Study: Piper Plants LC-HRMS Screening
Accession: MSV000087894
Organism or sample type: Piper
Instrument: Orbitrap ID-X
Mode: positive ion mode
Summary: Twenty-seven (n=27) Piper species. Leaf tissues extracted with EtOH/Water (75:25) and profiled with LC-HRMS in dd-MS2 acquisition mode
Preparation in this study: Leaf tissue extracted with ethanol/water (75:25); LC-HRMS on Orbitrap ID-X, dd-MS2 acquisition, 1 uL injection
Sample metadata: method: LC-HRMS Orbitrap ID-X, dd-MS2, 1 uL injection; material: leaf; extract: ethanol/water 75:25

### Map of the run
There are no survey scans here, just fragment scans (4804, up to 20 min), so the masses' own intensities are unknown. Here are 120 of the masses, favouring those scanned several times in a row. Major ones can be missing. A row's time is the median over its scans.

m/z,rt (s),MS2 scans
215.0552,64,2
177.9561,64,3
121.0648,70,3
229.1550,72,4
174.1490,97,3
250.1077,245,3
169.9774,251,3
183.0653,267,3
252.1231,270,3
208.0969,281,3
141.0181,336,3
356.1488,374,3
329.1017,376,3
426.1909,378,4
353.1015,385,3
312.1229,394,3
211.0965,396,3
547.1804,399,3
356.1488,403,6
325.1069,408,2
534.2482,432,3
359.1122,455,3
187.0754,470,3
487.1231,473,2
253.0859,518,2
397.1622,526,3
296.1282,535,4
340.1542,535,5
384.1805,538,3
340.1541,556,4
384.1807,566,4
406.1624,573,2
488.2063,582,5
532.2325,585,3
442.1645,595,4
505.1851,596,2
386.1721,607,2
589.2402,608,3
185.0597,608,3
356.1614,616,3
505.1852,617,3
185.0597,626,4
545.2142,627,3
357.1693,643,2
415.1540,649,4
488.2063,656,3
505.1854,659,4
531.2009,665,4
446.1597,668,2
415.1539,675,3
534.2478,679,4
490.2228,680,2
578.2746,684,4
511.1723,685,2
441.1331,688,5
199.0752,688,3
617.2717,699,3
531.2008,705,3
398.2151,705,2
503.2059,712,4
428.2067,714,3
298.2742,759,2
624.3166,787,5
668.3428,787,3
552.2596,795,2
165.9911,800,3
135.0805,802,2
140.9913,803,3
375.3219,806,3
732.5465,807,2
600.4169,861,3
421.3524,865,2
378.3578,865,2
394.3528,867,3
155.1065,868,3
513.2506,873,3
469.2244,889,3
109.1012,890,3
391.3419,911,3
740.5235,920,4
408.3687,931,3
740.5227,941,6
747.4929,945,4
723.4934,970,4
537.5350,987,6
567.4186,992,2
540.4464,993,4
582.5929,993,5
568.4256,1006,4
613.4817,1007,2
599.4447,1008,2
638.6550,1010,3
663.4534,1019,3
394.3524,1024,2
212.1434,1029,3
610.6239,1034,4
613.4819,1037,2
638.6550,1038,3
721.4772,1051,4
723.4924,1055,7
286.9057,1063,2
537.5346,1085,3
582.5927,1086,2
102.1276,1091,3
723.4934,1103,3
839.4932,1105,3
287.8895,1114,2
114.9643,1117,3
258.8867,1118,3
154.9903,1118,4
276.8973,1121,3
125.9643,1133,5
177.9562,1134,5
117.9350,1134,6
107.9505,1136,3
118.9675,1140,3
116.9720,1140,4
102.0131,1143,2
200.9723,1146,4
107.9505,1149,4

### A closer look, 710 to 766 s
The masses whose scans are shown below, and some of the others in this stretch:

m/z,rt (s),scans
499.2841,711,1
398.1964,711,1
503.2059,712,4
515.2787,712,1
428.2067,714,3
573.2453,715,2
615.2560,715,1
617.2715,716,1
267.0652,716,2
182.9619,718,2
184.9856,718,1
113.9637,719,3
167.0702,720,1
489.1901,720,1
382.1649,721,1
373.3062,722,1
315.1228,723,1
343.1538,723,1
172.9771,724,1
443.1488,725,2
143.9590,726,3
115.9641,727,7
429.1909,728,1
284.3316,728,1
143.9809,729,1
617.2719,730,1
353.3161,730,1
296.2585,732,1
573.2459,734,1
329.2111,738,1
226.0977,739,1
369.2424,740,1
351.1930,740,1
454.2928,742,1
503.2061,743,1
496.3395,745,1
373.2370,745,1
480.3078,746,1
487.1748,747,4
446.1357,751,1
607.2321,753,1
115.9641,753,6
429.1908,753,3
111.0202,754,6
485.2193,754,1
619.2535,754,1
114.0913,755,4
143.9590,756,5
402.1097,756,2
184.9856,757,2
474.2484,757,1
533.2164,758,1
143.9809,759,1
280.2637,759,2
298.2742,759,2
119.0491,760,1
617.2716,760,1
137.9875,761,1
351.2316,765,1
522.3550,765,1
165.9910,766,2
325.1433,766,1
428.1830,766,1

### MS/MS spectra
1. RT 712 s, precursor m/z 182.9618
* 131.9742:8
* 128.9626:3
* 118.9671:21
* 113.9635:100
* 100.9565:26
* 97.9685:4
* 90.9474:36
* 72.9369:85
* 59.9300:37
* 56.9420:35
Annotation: Reads as inorganic or metal-containing ion.

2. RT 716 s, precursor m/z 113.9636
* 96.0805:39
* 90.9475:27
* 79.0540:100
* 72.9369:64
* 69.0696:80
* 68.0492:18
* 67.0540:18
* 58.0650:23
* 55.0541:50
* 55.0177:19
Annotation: No annotation.

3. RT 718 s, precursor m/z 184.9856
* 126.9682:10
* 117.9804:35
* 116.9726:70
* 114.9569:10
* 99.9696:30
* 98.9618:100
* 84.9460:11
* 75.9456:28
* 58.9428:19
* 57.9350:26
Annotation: Reads as inorganic or metal-containing ion.

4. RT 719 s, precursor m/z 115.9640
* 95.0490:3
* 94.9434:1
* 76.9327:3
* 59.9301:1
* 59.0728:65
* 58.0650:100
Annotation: Reads as nickel adduct ion (NiC2H4NO+). A better scan would help confirm this.

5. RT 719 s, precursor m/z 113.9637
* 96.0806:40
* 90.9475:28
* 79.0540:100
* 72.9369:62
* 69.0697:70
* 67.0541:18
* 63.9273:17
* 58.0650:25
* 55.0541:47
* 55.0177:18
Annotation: No confident match or formula.

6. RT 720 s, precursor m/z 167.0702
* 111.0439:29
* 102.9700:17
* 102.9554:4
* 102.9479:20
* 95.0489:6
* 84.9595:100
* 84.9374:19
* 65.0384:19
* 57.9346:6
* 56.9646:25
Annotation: Composition C9H11O3+; not identified further. This ion alone may not settle the call. Much of the strong signal is not assigned to this ion.

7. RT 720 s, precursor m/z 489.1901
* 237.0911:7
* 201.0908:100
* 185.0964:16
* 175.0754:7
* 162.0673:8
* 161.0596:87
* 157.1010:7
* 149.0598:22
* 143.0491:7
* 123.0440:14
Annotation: Ion formula probably C29H29O7+.
Fragment ions: 237.0911 C16H13O2+; 201.0908 C13H13O2+; 185.0964 C13H13O+; 175.0754 C11H11O2+; 161.0596 C10H9O2+; 157.1010 C12H13+; 149.0598 C9H9O2+; 143.0491 C10H7O+; 123.0440 C7H7O2+

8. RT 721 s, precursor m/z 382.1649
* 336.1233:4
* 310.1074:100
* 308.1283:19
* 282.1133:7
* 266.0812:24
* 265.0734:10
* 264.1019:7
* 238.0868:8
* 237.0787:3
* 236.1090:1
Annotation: Likely formula C22H23NO5 ([M+H]+, ion C22H24NO5+).
Fragment ions: 310.1074 C18H16NO4+ (loss of C4H8O); 308.1283 C19H18NO3+ (loss of C3H6O2); 266.0812 C16H12NO3+; 265.0734 C16H11NO3+•; 264.1019 C17H14NO2+

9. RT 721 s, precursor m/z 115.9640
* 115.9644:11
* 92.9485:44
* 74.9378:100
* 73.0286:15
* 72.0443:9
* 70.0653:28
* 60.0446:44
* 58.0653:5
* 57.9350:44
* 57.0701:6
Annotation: Reads as nickel adduct ion (NiC2H4NO+).

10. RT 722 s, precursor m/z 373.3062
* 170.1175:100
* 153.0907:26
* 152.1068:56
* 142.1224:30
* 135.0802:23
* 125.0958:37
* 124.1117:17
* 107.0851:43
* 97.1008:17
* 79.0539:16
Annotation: Candidate ion formulas, none certain: C20H41N2O4+ 0.65. Under C20H41N2O4+: fragments: 170.1175 C9H16NO2+, 153.0907 C9H13O2+, 152.1068 C9H14NO+, 142.1224 C8H16NO+, 135.0802 C9H11O+, 125.0958 C8H13O+, 124.1117 C8H14N+, 107.0851 C8H11+, 97.1008 C7H13+, 79.0539 C6H7+.

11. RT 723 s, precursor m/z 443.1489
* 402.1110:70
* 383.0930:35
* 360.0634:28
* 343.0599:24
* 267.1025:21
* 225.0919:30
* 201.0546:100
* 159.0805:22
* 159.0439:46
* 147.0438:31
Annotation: Likely formula C27H22O6 ([M+H]+, ion C27H23O6+).
Fragment ions: 343.0599 C21H11O5+; 201.0546 C12H9O3+; 159.0805 C11H11O+; 159.0439 C10H7O2+; 147.0438 C9H7O2+
Candidates for C27H22O6 [M+H]+, with the chance of each: Mulberrofuran H, CC12C=C(c3c(O)cc(-c4cc5ccc(O)cc5o4)cc3O)CC(C1)c1ccc(O)cc1O2 0.13; other 0.87

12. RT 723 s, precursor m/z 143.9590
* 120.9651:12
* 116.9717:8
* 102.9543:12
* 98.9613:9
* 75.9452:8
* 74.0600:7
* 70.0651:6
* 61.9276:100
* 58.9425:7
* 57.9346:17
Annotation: Reads as inorganic or metal-containing ion.

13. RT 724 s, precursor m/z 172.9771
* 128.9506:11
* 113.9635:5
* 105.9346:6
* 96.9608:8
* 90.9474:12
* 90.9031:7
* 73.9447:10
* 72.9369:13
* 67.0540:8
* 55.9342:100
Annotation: Reads as inorganic or metal-containing ion.

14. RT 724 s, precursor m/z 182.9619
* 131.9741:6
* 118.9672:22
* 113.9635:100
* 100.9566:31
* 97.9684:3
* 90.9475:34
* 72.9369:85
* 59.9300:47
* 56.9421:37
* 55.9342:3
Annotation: Reads as inorganic or metal-containing ion.

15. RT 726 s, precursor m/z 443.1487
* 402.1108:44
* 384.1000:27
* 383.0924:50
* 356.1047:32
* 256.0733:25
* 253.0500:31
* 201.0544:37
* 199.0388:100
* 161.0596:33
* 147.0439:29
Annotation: Likely formula C27H22O6 ([M+H]+, ion C27H23O6+).
Fragment ions: 256.0733 C15H12O4+•; 201.0544 C12H9O3+; 199.0388 C12H7O3+; 161.0596 C10H9O2+; 147.0439 C9H7O2+
Candidates for C27H22O6 [M+H]+, with the chance of each: Mulberrofuran H, CC12C=C(c3c(O)cc(-c4cc5ccc(O)cc5o4)cc3O)CC(C1)c1ccc(O)cc1O2 0.13; other 0.87

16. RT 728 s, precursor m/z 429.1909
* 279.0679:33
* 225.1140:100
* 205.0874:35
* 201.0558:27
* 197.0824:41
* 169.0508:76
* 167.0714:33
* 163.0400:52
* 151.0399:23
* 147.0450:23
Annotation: Ion formula probably C24H29O7+. A better scan would help confirm this.

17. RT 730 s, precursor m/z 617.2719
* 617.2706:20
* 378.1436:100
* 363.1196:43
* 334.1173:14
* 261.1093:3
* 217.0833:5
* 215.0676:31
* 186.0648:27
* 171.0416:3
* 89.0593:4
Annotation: Likely formula C34H42O9 ([M+Na]+, ion C34H42NaO9+).
Fragment ions: 617.2706 C34H42NaO9+ precursor; 378.1436 C21H23NaO5+•; 363.1196 C20H20NaO5+; 334.1173 C19H19NaO4+•; 217.0833 C11H14NaO3+; 215.0676 C11H12NaO3+; 186.0648 C10H11NaO2+•

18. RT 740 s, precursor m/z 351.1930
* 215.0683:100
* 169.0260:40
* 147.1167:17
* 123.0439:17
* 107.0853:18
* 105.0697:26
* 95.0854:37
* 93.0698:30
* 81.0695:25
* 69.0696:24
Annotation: Ion formula probably C21H28NaO3+.
Fragment ions: 215.0683 C11H12NaO3+; 169.0260 C9H6NaO2+; 147.1167 C11H15+; 123.0439 C7H7O2+; 107.0853 C8H11+; 105.0697 C8H9+; 95.0854 C7H11+; 93.0698 C7H9+; 81.0695 C6H9+; 69.0696 C5H9+
Candidates for C21H28O3 [M+Na]+, with the chance of each: 11-Ketoprogesterone, CC(=O)C1CCC2C3CCC4=CC(=O)CCC4(C)C3C(=O)CC12C 0.24; other 0.76

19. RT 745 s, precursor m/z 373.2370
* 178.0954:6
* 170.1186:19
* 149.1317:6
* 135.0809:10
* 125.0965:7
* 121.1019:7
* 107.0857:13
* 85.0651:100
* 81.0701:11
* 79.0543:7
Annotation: Composition C23H33O4+; not identified further.
Fragment ions: 149.1317 C11H17+; 135.0809 C9H11O+; 125.0965 C8H13O+; 121.1019 C9H13+; 107.0857 C8H11+; 85.0651 C5H9O+; 81.0701 C6H9+; 79.0543 C6H7+

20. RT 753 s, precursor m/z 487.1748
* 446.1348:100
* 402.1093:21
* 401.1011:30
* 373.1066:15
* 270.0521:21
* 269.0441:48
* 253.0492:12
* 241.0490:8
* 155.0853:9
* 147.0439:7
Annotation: Candidate ion formulas, none certain: C29H27O7+ 0.84. Under C29H27O7+: assigned product ions: 401.1011 C24H17O6+, 373.1066 C23H17O5+, 269.0441 C15H9O5+, 253.0492 C15H9O4+, 241.0490 C14H9O4+, 155.0853 C12H11+, 147.0439 C9H7O2+.

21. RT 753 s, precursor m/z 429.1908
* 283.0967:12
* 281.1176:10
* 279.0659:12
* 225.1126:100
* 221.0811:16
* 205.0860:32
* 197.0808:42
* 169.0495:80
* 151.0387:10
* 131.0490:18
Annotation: Ion formula probably C24H29O7+.
Fragment ions: 283.0967 C17H15O4+; 281.1176 C18H17O3+; 225.1126 C12H17O4+; 221.0811 C12H13O4+; 205.0860 C12H13O3+; 197.0808 C10H13O4+; 169.0495 C8H9O4+; 151.0387 C8H7O3+; 131.0490 C9H7O+

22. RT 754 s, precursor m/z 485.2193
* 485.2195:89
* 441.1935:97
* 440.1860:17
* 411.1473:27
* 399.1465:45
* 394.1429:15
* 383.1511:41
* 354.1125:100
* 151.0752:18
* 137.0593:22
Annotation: By mass alone: 151.0752 C9H11O2+, 137.0593 C8H9O2+.

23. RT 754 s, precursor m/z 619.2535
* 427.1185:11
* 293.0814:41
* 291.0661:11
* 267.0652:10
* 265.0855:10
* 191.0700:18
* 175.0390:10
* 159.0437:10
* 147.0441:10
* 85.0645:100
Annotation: By mass alone: 85.0645 C5H9O+. Candidate ion formulas, none certain: C27H43N2O12S+ 0.09.

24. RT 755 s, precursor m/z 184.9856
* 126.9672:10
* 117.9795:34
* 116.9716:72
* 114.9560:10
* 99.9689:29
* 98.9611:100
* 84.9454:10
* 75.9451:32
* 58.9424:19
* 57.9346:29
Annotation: Reads as inorganic or metal-containing ion.

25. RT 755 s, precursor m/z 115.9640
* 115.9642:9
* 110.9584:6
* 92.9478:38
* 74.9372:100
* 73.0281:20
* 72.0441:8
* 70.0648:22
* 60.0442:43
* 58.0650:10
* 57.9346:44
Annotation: Reads as nickel adduct ion (NiC2H4NO+).

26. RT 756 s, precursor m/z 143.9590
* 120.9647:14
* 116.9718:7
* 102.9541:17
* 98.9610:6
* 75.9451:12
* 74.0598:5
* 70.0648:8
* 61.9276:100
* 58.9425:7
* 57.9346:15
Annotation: Reads as inorganic or metal-containing ion.

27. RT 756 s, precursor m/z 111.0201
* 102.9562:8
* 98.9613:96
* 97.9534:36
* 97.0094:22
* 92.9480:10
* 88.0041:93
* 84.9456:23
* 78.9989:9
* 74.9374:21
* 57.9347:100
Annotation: Reads as inorganic or metal-containing ion.

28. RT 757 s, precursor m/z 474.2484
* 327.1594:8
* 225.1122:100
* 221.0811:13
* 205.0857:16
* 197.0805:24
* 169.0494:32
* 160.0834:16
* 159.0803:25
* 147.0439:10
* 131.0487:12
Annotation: Ion formula probably C26H36NO7+.
Fragment ions: 327.1594 C20H23O4+; 225.1122 C12H17O4+; 221.0811 C12H13O4+; 205.0857 C12H13O3+; 197.0805 C10H13O4+; 169.0494 C8H9O4+; 159.0803 C11H11O+; 147.0439 C9H7O2+; 131.0487 C9H7O+

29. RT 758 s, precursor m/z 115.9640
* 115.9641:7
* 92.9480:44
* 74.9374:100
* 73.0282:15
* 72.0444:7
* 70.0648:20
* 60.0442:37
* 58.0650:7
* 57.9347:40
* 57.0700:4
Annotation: Reads as nickel adduct ion (NiC2H4NO+).

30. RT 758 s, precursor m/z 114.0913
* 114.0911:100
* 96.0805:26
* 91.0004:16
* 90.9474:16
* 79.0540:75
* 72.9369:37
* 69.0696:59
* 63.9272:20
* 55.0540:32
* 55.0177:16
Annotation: Likely formula C6H11NO ([M+H]+, ion C6H12NO+).
Fragment ions: 114.0911 C6H12NO+ precursor; 96.0805 C6H10N+ (loss of H2O); 79.0540 C6H7+ (loss of H2O + NH3); 69.0696 C5H9+ (loss of CH3NO); 55.0540 C4H7+ (loss of C2H5NO); 55.0177 C3H3O+ (loss of C3H9N)
Candidates, with the chance of each: Caprolactam, OC1=NCCCCC1 as [M+H]+ 0.12; Aminocaproic acid, NCCCCCC(=O)O as [M+H-H2O]+ 0.04; Leucine, CC(C)CC(N)C(=O)O as [M+H-H2O]+ 0.04; 3-iminohexan-2-one, CCCC(=N)C(C)=O as [M+H]+ 0.03; other 0.77

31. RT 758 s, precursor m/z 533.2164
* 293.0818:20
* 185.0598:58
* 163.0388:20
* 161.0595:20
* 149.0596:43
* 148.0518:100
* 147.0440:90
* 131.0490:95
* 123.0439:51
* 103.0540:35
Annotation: By mass alone: 123.0439 C7H7O2+, 103.0540 C8H7+. Candidate ion formulas, none certain: C26H38NaO8S+ 0.09.

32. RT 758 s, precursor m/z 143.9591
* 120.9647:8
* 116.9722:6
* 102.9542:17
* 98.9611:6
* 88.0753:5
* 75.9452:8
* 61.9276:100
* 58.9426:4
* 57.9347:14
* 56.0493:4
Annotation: Reads as inorganic or metal-containing ion.

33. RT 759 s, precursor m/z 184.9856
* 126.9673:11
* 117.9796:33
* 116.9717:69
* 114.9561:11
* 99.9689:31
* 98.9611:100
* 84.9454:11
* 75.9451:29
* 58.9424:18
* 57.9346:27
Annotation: Reads as inorganic or metal-containing ion.

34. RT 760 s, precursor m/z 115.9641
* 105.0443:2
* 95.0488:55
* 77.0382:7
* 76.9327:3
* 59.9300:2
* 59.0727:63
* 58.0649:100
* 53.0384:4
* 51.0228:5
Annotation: Unknown.

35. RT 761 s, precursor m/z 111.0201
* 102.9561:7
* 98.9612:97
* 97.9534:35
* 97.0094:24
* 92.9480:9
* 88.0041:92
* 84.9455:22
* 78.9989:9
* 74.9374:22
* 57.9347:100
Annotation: Reads as inorganic or metal-containing ion.

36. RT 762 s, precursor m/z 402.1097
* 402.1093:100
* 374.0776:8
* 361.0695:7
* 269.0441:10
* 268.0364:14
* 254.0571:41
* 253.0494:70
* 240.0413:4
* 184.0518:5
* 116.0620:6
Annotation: Losses from the precursor: C2H4 to 374.0776. Candidate ion formulas, none certain: C20H21NO6P+ 0.17; C21H21ClNO5+ 0.08.

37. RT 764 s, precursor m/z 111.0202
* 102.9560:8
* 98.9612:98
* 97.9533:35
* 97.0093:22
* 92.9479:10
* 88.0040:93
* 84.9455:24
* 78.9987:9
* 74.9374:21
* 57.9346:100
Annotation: Reads as inorganic or metal-containing ion.

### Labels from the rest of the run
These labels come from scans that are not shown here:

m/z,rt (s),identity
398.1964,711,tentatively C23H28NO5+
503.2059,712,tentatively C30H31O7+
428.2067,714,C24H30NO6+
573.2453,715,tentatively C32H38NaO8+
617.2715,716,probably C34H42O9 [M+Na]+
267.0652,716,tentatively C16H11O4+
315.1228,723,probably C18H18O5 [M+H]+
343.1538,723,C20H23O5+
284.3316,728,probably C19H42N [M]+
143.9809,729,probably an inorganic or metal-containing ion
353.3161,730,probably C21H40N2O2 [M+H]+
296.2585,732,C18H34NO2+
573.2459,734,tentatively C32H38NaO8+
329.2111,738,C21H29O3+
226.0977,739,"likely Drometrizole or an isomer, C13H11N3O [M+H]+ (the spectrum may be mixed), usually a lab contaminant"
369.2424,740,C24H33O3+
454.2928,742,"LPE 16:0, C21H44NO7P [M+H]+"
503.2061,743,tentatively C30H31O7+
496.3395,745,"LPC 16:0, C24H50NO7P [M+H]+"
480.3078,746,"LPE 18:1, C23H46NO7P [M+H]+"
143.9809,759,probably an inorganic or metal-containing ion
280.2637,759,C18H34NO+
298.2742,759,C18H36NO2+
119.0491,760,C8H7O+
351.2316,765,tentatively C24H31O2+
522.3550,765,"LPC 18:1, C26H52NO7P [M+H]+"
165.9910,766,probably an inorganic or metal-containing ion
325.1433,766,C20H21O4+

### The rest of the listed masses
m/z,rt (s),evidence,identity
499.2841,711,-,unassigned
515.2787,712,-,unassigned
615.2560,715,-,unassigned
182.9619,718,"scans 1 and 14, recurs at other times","probably an inorganic or metal-containing ion (perhaps background, or a peak's tail)"
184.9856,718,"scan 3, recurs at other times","probably an inorganic or metal-containing ion (perhaps background, or a peak's tail)"
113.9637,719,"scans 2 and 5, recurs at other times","unassigned (perhaps background, or a peak's tail)"
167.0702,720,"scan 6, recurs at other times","probably C9H11O3+ (the spectrum may be mixed) (perhaps background, or a peak's tail)"
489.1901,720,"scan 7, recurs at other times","tentatively C29H29O7+ (perhaps background, or a peak's tail)"
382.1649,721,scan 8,probably C22H23NO5 [M+H]+
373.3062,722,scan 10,unassigned
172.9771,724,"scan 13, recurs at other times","probably an inorganic or metal-containing ion (perhaps background, or a peak's tail)"
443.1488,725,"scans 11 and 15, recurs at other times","probably C27H22O6 [M+H]+ (perhaps background, or a peak's tail)"
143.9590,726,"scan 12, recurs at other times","probably an inorganic or metal-containing ion (perhaps background, or a peak's tail)"
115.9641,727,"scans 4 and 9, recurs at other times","probably a nickel adduct ion (perhaps background, or a peak's tail)"
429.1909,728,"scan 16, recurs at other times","tentatively C24H29O7+ (perhaps background, or a peak's tail)"
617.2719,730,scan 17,probably C34H42O9 [M+Na]+
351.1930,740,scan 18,tentatively C21H28NaO3+
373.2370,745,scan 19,C23H33O4+
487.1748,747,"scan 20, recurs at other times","unassigned (perhaps background, or a peak's tail)"
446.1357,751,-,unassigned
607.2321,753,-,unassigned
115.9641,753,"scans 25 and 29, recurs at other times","probably a nickel adduct ion (perhaps background, or a peak's tail)"
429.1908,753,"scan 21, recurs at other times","tentatively C24H29O7+ (perhaps background, or a peak's tail)"
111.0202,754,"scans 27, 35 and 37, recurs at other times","probably an inorganic or metal-containing ion (perhaps background, or a peak's tail)"
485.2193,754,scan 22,unassigned
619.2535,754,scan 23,unassigned
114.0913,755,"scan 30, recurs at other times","probably C6H11NO [M+H]+ (perhaps background, or a peak's tail)"
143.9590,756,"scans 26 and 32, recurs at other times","probably an inorganic or metal-containing ion (perhaps background, or a peak's tail)"
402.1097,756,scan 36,unassigned
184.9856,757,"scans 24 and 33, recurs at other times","probably an inorganic or metal-containing ion (perhaps background, or a peak's tail)"
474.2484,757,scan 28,tentatively C26H36NO7+
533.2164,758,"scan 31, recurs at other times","unassigned (perhaps background, or a peak's tail)"
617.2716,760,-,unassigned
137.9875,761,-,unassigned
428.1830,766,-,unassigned